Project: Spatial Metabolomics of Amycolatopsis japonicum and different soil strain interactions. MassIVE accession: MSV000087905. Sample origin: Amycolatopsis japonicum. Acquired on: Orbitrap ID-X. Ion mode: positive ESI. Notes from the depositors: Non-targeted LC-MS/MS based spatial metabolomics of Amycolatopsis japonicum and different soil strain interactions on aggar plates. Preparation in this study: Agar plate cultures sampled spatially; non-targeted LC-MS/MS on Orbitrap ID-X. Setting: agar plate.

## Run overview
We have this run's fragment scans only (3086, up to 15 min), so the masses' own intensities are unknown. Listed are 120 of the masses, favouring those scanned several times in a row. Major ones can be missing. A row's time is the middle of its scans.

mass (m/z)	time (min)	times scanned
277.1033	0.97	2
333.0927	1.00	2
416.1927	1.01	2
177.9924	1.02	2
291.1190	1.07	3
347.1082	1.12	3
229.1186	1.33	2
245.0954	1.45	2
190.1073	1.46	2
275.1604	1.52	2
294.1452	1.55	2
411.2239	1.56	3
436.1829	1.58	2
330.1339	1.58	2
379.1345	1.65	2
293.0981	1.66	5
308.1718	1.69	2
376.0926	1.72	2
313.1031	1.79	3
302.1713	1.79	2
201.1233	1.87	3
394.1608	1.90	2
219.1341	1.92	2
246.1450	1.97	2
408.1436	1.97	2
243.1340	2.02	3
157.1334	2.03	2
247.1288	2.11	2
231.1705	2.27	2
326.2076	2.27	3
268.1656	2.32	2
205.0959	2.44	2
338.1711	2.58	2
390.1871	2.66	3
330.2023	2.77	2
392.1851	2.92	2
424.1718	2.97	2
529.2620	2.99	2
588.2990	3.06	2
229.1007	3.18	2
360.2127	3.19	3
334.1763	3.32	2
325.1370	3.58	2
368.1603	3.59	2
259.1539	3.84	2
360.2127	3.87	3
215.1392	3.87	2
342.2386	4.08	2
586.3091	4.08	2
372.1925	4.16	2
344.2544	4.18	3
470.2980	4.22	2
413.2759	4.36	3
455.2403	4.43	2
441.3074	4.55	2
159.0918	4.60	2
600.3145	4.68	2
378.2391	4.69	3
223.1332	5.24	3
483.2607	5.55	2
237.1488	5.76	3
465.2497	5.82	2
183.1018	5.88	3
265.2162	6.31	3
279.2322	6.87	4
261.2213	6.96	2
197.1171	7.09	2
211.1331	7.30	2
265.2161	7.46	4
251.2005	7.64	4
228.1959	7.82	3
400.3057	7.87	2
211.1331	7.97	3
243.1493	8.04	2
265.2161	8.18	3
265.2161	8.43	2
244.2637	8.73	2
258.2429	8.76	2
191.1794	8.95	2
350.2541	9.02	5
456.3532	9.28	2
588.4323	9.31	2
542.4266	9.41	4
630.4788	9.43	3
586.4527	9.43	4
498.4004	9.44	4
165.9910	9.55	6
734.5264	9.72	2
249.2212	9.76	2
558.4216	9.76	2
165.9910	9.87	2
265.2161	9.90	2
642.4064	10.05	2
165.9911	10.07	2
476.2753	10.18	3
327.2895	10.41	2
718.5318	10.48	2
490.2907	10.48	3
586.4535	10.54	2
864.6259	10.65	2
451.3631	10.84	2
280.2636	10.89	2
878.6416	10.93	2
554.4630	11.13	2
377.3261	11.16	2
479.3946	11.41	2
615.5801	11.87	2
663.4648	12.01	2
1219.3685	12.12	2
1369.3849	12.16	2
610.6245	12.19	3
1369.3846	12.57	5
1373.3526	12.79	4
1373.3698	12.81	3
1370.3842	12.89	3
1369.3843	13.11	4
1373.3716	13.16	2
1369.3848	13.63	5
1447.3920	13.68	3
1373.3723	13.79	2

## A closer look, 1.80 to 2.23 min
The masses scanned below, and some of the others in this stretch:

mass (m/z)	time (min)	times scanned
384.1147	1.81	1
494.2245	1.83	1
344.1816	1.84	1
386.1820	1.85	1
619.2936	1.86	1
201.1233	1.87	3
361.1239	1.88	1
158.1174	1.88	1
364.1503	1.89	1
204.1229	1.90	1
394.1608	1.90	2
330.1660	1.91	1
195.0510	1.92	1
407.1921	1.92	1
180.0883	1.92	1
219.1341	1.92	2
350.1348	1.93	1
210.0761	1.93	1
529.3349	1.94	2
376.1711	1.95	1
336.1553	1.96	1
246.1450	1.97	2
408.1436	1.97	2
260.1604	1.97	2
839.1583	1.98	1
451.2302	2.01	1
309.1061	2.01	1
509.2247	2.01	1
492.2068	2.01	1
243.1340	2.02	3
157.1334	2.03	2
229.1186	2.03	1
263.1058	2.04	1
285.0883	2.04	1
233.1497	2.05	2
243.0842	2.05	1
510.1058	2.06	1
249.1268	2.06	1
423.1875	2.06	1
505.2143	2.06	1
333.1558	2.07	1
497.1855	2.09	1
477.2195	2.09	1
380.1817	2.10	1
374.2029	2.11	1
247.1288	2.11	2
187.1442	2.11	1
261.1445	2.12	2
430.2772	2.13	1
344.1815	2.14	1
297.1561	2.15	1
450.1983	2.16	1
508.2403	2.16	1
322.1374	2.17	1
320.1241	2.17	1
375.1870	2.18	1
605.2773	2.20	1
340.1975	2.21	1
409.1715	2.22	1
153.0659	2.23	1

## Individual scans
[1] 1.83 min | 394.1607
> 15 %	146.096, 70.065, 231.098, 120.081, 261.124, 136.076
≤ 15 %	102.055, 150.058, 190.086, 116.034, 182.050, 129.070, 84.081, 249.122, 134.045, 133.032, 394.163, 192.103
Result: Tentatively Tyr-Pro-Asp, NC(Cc1ccc(O)cc1)C(=O)N1CCCC1C(=O)NC(CC(=O)O)C(=O)O or a related isomer (C18H23N3O7, [M+H]+). Estimated probability 0.50.
Peak formulas, by exact mass:
m/z 394.163 precursor
m/z 261.124 C14H17N2O3+
m/z 231.098 C9H15N2O5+
m/z 190.086 C11H12NO2+
m/z 146.096 C10H12N+
m/z 136.076 C8H10NO+
m/z 134.045 C4H8NO4+
m/z 129.070 C10H9+
m/z 120.081 C8H10N+
m/z 116.034 C4H6NO3+
m/z 102.055 C4H8NO2+
m/z 84.081 C5H10N+
m/z 70.065 C4H8N+

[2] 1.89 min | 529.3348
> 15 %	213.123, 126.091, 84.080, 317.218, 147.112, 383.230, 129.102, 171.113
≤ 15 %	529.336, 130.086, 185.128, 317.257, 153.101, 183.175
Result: Likely formula C24H44N6O7 ([M+H]+, ion C24H45N6O7+). Estimated probability 0.98.
Peak formulas, by exact mass:
m/z 529.336 precursor
m/z 317.257 C20H33N2O+
m/z 317.218 C14H29N4O4+
m/z 213.123 C10H17N2O3+
m/z 185.128 C9H17N2O2+
m/z 171.113 C8H15N2O2+
m/z 153.101 C8H13N2O+
m/z 147.112 C6H15N2O2+
m/z 130.086 C6H12NO2+
m/z 129.102 C6H13N2O+
m/z 126.091 C7H12NO+
m/z 84.080 C5H10N+

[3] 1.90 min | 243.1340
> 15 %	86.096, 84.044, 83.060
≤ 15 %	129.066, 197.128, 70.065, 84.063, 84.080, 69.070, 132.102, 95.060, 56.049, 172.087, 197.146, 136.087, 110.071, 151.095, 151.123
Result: Composition C11H19N2O4+; not identified further. Estimated probability 1.00. Likely class: Carboxylic acids and derivatives.
Peak formulas, by exact mass:
m/z 197.128 C10H17N2O2+ (CH2O2 lost)
m/z 132.102 C6H14NO2+
m/z 129.066 C5H9N2O2+
m/z 95.060 C5H7N2+
m/z 86.096 C5H12N+
m/z 84.080 C5H10N+
m/z 84.044 C4H6NO+
m/z 83.060 C4H7N2+
m/z 70.065 C4H8N+
m/z 69.070 C5H9+
m/z 56.049 C3H6N+

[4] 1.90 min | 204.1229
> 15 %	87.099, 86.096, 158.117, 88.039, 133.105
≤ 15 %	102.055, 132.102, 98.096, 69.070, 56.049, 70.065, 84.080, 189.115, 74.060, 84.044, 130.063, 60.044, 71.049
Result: Composition C9H18NO4+; not identified further. Estimated probability 1.00. Likely class: Carboxylic acids and derivatives.
Peak formulas, by exact mass:
m/z 158.117 C8H16NO2+ (CH2O2 lost)
m/z 132.102 C6H14NO2+ (C3H4O2 lost)
m/z 102.055 C4H8NO2+
m/z 98.096 C6H12N+
m/z 88.039 C3H6NO2+
m/z 86.096 C5H12N+
m/z 84.080 C5H10N+
m/z 84.044 C4H6NO+
m/z 74.060 C3H8NO+
m/z 71.049 C4H7O+
m/z 70.065 C4H8N+
m/z 69.070 C5H9+
m/z 60.044 C2H6NO+
m/z 56.049 C3H6N+

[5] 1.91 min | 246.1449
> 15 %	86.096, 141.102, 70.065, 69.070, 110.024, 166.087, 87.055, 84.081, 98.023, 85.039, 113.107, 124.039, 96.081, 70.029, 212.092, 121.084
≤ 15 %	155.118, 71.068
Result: Likely formula C10H19N3O4 ([M+H]+, ion C10H20N3O4+). Estimated probability 0.97. Likely class: Carboxylic acids and derivatives.
Peak formulas, by exact mass:
m/z 166.087 C9H12NO2+
m/z 155.118 C8H15N2O+ (C2H5NO3 lost)
m/z 141.102 C7H13N2O+
m/z 124.039 C6H6NO2+
m/z 113.107 C6H13N2+
m/z 110.024 C5H4NO2+
m/z 98.023 C4H4NO2+
m/z 96.081 C6H10N+
m/z 87.055 C3H7N2O+
m/z 86.096 C5H12N+
m/z 85.039 C3H5N2O+
m/z 84.081 C5H10N+
m/z 70.065 C4H8N+
m/z 70.029 C3H4NO+
m/z 69.070 C5H9+

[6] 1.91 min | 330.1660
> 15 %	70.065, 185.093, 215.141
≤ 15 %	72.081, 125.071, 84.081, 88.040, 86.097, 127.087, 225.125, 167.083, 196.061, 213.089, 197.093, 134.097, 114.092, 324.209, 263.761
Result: Tentatively Asp-Pro-Val, CC(C)C(NC(=O)C1CCCN1C(=O)C(N)CC(=O)O)C(=O)O or a related isomer (C14H23N3O6, [M+H]+). Estimated probability 0.66. Likely class: Carboxylic acids and derivatives.
Peak formulas, by exact mass:
m/z 215.141 C13H17N3+•
m/z 127.087 C6H11N2O+
m/z 125.071 C6H9N2O+
m/z 88.040 C3H6NO2+
m/z 86.097 C5H12N+
m/z 84.081 C5H10N+
m/z 72.081 C4H10N+
m/z 70.065 C4H8N+

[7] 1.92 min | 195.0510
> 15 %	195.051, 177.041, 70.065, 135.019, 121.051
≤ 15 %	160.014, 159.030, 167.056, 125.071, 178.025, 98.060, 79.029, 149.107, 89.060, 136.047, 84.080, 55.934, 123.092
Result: Tentatively Nc1nc2[nH]cc(C(=O)O)c2c(=O)[nH]1 (C7H6N4O3, [M+H]+). Estimated probability 0.60.
Peak formulas, by exact mass:
m/z 195.051 precursor
m/z 178.025 C7H4N3O3+ (NH3 lost)
m/z 177.041 C7H5N4O2+ (H2O lost)
m/z 167.056 C6H7N4O2+ (CO lost)
m/z 121.051 C5H5N4+ (C2H2O3 lost)
m/z 79.029 C4H3N2+
Chance of each structure for C7H6N4O3 [M+H]+:
Nc1nc2[nH]cc(C(=O)O)c2c(=O)[nH]1 (0.60)
Nc1nc2c(C(=O)O)c[nH]c2c(=O)[nH]1 (0.05)
other (0.35)

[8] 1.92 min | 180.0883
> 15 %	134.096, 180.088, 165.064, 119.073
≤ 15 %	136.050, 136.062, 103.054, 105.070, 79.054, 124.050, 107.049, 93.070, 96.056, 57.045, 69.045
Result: Low-mass fragments fit 136.062 C5H6N5+, 134.096 C9H12N+, 105.070 C8H9+, 103.054 C8H7+.

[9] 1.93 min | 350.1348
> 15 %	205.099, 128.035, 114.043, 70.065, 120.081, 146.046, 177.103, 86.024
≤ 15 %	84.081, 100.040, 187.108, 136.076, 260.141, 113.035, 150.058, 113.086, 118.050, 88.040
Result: Likely formula C16H19N3O6 ([M+H]+, ion C16H20N3O6+). Estimated probability 0.83. Likely class: Carboxylic acids and derivatives.
Peak formulas, by exact mass:
m/z 187.108 C8H15N2O3+
m/z 136.076 C8H10NO+
m/z 128.035 C5H6NO3+
m/z 120.081 C8H10N+
m/z 118.050 C4H8NO3+
m/z 113.035 C4H5N2O2+
m/z 100.040 C4H6NO2+
m/z 88.040 C3H6NO2+
m/z 86.024 C3H4NO2+
m/z 84.081 C5H10N+
m/z 70.065 C4H8N+

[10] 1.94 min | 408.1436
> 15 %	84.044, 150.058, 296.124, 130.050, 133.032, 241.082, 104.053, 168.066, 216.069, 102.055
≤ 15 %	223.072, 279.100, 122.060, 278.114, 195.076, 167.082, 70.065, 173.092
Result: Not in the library, but it fragments like gamma-Glutamylmethionine (CSCCC(N=C(O)CCC(N)C(=O)O)C(=O)O) offset by +129.0426 = +C5H7NO3. Ion C15H26N3O8S+, neutral C15H25N3O8S. The link is tentative.
Peak formulas, by exact mass:
m/z 279.100 C10H19N2O5S+
m/z 216.069 C9H14NO3S+
m/z 168.066 C8H10NO3+
m/z 150.058 C5H12NO2S+
m/z 133.032 C5H9O2S+
m/z 130.050 C5H8NO3+
m/z 122.060 C7H8NO+
m/z 104.053 C4H10NS+
m/z 102.055 C4H8NO2+
m/z 84.044 C4H6NO+

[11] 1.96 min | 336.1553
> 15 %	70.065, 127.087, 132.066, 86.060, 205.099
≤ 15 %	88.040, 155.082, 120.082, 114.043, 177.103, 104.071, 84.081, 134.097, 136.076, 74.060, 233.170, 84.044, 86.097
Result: Likely formula C16H21N3O5 ([M+H]+, ion C16H22N3O5+). Estimated probability 0.83. Likely class: Carboxylic acids and derivatives.
Peak formulas, by exact mass:
m/z 155.082 C7H11N2O2+
m/z 136.076 C8H10NO+
m/z 134.097 C9H12N+
m/z 132.066 C5H10NO3+
m/z 127.087 C6H11N2O+
m/z 120.082 C8H10N+
m/z 104.071 C4H10NO2+
m/z 88.040 C3H6NO2+
m/z 86.060 C4H8NO+
m/z 84.081 C5H10N+
m/z 70.065 C4H8N+

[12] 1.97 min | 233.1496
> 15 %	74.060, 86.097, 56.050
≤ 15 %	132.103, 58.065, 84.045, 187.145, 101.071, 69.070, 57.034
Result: Likely formula C10H20N2O4 ([M+H]+, ion C10H21N2O4+). Estimated probability 0.99. Likely class: Carboxylic acids and derivatives.
Peak formulas, by exact mass:
m/z 132.103 C6H14NO2+
m/z 86.097 C5H12N+
m/z 84.045 C4H6NO+
m/z 74.060 C3H8NO+
m/z 58.065 C3H8N+
m/z 56.050 C3H6N+

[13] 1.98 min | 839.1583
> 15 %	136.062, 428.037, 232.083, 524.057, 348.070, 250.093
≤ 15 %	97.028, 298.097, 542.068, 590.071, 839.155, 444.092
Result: Low-mass fragments fit 136.062 C5H6N5+, 97.028 C5H5O2+. Often a marker: 136.062 (protonated adenine); isomers are possible.

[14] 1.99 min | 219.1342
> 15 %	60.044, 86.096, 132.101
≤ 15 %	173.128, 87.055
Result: [M+H]+ of Serylleucine (C9H18N2O4); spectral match. CC(C)CC(NC(=O)C(N)CO)C(=O)O Regioisomers cannot be ruled out by MS2.
Peak formulas, by exact mass:
m/z 173.128 C8H17N2O2+ (CH2O2 lost)
m/z 132.101 C6H14NO2+ (C3H5NO2 lost)
m/z 87.055 C3H7N2O+
m/z 86.096 C5H12N+
m/z 60.044 C2H6NO+

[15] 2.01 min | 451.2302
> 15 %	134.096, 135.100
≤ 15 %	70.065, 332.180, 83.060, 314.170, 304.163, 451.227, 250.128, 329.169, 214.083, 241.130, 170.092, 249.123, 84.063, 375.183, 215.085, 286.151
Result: Formula candidates: C20H31N6O6+, score 0.16. Low-mass fragments fit 134.096 C9H12N+, 83.060 C4H7N2+, 70.065 C4H8N+.

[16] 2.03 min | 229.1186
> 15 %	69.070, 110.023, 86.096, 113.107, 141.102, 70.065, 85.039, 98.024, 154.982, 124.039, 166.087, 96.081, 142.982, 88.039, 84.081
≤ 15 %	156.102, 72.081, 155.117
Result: Comes out with scan 5, and together they fit one molecule, C10H19N3O4, as [M+H]+ there and [M+H-NH3]+ here. That would make the ion C10H17N2O4+.
Peak formulas, by exact mass:
m/z 166.087 C9H12NO2+ (CH5NO2 lost)
m/z 156.102 C8H14NO2+ (C2H3NO2 lost)
m/z 155.117 C8H15N2O+ (C2H2O3 lost)
m/z 141.102 C7H13N2O+ (C3H4O3 lost)
m/z 124.039 C6H6NO2+
m/z 113.107 C6H13N2+
m/z 110.023 C5H4NO2+
m/z 98.024 C4H4NO2+
m/z 96.081 C6H10N+
m/z 88.039 C3H6NO2+
m/z 86.096 C5H12N+
m/z 85.039 C3H5N2O+
m/z 84.081 C5H10N+
m/z 72.081 C4H10N+
m/z 70.065 C4H8N+
m/z 69.070 C5H9+

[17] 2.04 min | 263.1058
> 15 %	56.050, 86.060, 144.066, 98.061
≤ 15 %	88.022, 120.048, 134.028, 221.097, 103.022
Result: [M+H]+ of C10H18N2O4S, probably 2-acetamido-4-(2-acetamidoethylsulfanyl)butanoic acid, CC(=O)NCCSCCC(NC(C)=O)C(=O)O. Estimated probability 0.71. Likely class: Carboxylic acids and derivatives.
Peak formulas, by exact mass:
m/z 98.061 C5H8NO+
m/z 88.022 C3H6NS+
m/z 86.060 C4H8NO+ (*CCNC(C)=O)
m/z 56.050 C3H6N+
Chance of each structure for C10H18N2O4S [M+H]+:
2-acetamido-4-(2-acetamidoethylsulfanyl)butanoic acid, CC(=O)NCCSCCC(NC(C)=O)C(=O)O (0.71)
other (0.29)

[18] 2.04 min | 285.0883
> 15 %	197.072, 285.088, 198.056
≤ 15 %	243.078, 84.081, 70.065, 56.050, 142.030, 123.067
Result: Elutes with scan 17, and together they fit one molecule, C10H18N2O4S, as [M+H]+ there and [M+Na]+ here. Tentatively 2-acetamido-4-(2-acetamidoethylsulfanyl)butanoic acid, CC(=O)NCCSCCC(NC(C)=O)C(=O)O (C10H18N2O4S, [M+Na]+). Another ion of the same compound would help confirm this. Estimated probability 0.65.
Peak formulas, by exact mass:
m/z 285.088 precursor
m/z 243.078 C8H16N2NaO3S+ (C2H2O lost)
m/z 198.056 C7H13NNaO2S+ (C3H5NO2 lost)
m/z 197.072 C7H14N2NaOS+ (C3H4O3 lost)
m/z 84.081 C5H10N+
m/z 70.065 C4H8N+
m/z 56.050 C3H6N+

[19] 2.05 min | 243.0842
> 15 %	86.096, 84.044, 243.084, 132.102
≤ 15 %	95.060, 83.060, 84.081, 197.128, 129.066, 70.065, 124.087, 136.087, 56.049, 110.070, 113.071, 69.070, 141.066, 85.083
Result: Low-mass fragments fit 124.087 C6H10N3+, 95.060 C5H7N2+, 84.081 C5H10N+, 84.044 C4H6NO+, 83.060 C4H7N2+, 70.065 C4H8N+. Often a marker: 84.044 (glutamate or glutamine fragment); isomers are possible.

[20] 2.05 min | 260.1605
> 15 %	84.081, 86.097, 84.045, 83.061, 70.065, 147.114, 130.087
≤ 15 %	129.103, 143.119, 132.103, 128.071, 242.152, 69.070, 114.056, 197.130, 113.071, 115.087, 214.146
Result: Likely formula C11H21N3O4 ([M+H]+, ion C11H22N3O4+). Estimated probability 0.96.
Peak formulas, by exact mass:
m/z 143.119 C7H15N2O+
m/z 132.103 C6H14NO2+
m/z 130.087 C6H12NO2+
m/z 129.103 C6H13N2O+
m/z 128.071 C6H10NO2+
m/z 115.087 C5H11N2O+
m/z 114.056 C5H8NO2+
m/z 113.071 C5H9N2O+
m/z 86.097 C5H12N+
m/z 84.081 C5H10N+
m/z 84.045 C4H6NO+
m/z 83.061 C4H7N2+
m/z 70.065 C4H8N+
m/z 69.070 C5H9+
Chance of each structure for C11H21N3O4 [M+H]+:
Gln-Ile, CCC(C)C(NC(=O)C(N)CCC(N)=O)C(=O)O (0.32)
Gln-Leu, CC(C)CC(NC(=O)C(N)CCC(N)=O)C(=O)O (0.04)
other (0.64)

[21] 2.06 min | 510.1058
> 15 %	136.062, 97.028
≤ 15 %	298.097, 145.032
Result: Likely formula C16H24N5O10PS ([M+H]+, ion C16H25N5O10PS+). Estimated probability 0.83. Likely class: Purine nucleotides.
Peak formulas, by exact mass:
m/z 145.032 C6H9O2S+
m/z 136.062 C5H6N5+
m/z 97.028 C5H5O2+
Chance of each structure for C16H24N5O10PS [M+H]+:
CSCC1OC(n2cnc3c(=N)n(C4OC(COP(=O)(O)O)C(O)C4O)cnc32)C(O)C1O (in silico) (0.11)
other (0.89)

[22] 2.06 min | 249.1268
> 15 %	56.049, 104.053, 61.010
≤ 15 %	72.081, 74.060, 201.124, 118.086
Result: C10H20N2O3S, [M+H]+: met-val or an isomer (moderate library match). CSCCC(N)C(=O)NC(C(=O)O)C(C)C. Belongs to Organic acids and derivatives / Carboxylic acids and derivatives.
Peak formulas, by exact mass:
m/z 201.124 C9H17N2O3+ (CH4S lost)
m/z 118.086 C5H12NO2+
m/z 104.053 C4H10NS+
m/z 74.060 C3H8NO+
m/z 72.081 C4H10N+
m/z 61.010 C2H5S+
m/z 56.049 C3H6N+

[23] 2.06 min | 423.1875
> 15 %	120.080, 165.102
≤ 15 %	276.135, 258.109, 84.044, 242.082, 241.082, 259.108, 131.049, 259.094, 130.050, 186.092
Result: [M+H]+ of C19H26N4O7; probably Phe-Gln-Glu, NC(=O)CCC(NC(=O)C(N)Cc1ccccc1)C(=O)NC(CCC(=O)O)C(=O)O or a near isomer. Estimated probability 0.70. Likely class: Polypeptides.
Peak formulas, by exact mass:
m/z 276.135 C16H20O4+•
m/z 165.102 C9H13N2O+
m/z 120.080 C8H10N+
m/z 84.044 C4H6NO+

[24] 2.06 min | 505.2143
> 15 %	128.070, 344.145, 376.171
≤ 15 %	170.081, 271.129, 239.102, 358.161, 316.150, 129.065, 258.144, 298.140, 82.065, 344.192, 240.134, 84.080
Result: Best ion formula, uncertain: C20H33N4O11+. Estimated probability 0.66.
Peak formulas, by exact mass:
m/z 376.171 C15H26N3O8+
m/z 358.161 C15H24N3O7+
m/z 344.145 C14H22N3O7+
m/z 316.150 C13H22N3O6+
m/z 271.129 C12H19N2O5+
m/z 239.102 C11H15N2O4+
m/z 170.081 C8H12NO3+
m/z 128.070 C6H10NO2+

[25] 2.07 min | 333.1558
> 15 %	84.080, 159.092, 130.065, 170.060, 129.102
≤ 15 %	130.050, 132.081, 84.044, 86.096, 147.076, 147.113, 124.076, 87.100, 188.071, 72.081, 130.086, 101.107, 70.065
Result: Tentatively tryptophylglutamine, NC(=O)CCC(NC(=O)C(N)Cc1c[nH]c2ccccc12)C(=O)O or a related isomer (C16H20N4O4, [M+H]+). Estimated probability 0.55. Likely class: Carboxylic acids and derivatives.
Peak formulas, by exact mass:
m/z 170.060 C11H8NO+
m/z 159.092 C10H11N2+
m/z 147.113 C6H15N2O2+
m/z 147.076 C5H11N2O3+
m/z 132.081 C9H10N+
m/z 130.065 C9H8N+
m/z 130.050 C5H8NO3+
m/z 129.102 C6H13N2O+
m/z 124.076 C7H10NO+
m/z 86.096 C5H12N+
m/z 84.080 C5H10N+
m/z 84.044 C4H6NO+

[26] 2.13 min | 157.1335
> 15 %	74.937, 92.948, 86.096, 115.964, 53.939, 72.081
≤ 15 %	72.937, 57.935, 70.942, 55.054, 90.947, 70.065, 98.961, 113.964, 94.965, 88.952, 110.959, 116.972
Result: Composition C8H17N2O+; not identified further. A better scan would help confirm this. Much of the strong signal is not assigned to this ion.

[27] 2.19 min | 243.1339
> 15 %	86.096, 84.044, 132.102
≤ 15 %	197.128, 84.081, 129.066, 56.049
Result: Composition C11H19N2O4+; not identified further. Estimated probability 1.00. Likely class: Carboxylic acids and derivatives.
Peak formulas, by exact mass:
m/z 197.128 C10H17N2O2+ (CH2O2 lost)
m/z 132.102 C6H14NO2+
m/z 86.096 C5H12N+
m/z 84.081 C5H10N+
m/z 84.044 C4H6NO+

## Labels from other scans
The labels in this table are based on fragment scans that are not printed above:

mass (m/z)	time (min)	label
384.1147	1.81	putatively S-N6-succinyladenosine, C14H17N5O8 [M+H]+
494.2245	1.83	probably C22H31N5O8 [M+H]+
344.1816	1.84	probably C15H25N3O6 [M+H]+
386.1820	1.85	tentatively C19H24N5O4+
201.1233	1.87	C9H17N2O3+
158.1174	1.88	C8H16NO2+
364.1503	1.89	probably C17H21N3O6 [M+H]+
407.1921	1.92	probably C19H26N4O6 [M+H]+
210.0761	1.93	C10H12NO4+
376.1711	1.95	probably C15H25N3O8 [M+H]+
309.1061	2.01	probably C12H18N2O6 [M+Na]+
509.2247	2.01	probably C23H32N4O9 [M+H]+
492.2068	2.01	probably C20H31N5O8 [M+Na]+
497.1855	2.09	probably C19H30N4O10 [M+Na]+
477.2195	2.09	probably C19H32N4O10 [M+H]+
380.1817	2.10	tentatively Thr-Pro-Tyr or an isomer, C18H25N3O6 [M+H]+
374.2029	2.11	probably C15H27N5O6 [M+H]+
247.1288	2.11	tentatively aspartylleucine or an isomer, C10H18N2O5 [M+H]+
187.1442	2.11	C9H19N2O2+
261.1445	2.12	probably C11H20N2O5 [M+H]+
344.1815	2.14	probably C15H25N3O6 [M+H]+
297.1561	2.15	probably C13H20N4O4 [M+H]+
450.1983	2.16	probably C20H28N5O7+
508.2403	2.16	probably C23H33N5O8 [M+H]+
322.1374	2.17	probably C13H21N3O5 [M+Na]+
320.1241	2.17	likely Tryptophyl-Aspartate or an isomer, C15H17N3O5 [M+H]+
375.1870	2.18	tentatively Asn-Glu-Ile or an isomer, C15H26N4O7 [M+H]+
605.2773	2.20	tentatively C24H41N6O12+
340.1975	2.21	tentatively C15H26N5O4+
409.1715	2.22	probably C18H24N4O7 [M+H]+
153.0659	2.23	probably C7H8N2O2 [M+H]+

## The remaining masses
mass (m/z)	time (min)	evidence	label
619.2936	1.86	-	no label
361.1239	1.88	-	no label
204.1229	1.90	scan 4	C9H18NO4+
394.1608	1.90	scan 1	tentatively Tyr-Pro-Asp or an isomer, C18H23N3O7 [M+H]+
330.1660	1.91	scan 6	tentatively Asp-Pro-Val or an isomer, C14H23N3O6 [M+H]+
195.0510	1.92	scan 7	tentatively Nc1nc2[nH]cc(C(=O)O)c2c(=O)[nH]1, C7H6N4O3 [M+H]+
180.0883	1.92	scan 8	no label
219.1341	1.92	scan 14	putatively Serylleucine or an isomer, C9H18N2O4 [M+H]+
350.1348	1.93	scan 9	probably C16H19N3O6 [M+H]+
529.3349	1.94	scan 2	probably C24H44N6O7 [M+H]+
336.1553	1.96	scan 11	probably C16H21N3O5 [M+H]+
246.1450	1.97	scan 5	probably C10H19N3O4 [M+H]+
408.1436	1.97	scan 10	C15H26N3O8S+
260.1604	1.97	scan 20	probably C11H21N3O4 [M+H]+
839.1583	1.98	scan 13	no label
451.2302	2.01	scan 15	no label
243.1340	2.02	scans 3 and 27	C11H19N2O4+
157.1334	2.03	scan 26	probably C8H17N2O+ (the spectrum may be mixed)
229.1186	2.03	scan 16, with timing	probably [M+H-NH3]+ of the molecule that gives 246.1450 (C10H19N3O4)
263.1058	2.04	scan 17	likely 2-acetamido-4-(2-acetamidoethylsulfanyl)butanoic acid, C10H18N2O4S [M+H]+
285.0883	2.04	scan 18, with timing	probably [M+Na]+ of the molecule that gives 263.1058 (C10H18N2O4S)
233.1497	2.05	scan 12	probably C10H20N2O4 [M+H]+
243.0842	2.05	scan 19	no label
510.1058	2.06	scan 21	probably C16H24N5O10PS [M+H]+
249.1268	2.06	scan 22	tentatively met-val or an isomer, C10H20N2O3S [M+H]+
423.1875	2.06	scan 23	likely Phe-Gln-Glu or an isomer, C19H26N4O7 [M+H]+
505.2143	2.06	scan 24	tentatively C20H33N4O11+
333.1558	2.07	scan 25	tentatively tryptophylglutamine or an isomer, C16H20N4O4 [M+H]+
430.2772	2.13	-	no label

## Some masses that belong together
- At 1.97 min, 2 masses probably come from one molecule, C10H19N3O4: 246.1450 [M+H]+ and 229.1186 [M+H-NH3]+.
- At 2.04 min, 2 masses probably come from one molecule, likely 2-acetamido-4-(2-acetamidoethylsulfanyl)butanoic acid (C10H18N2O4S): 263.1058 [M+H]+ and 285.0883 [M+Na]+.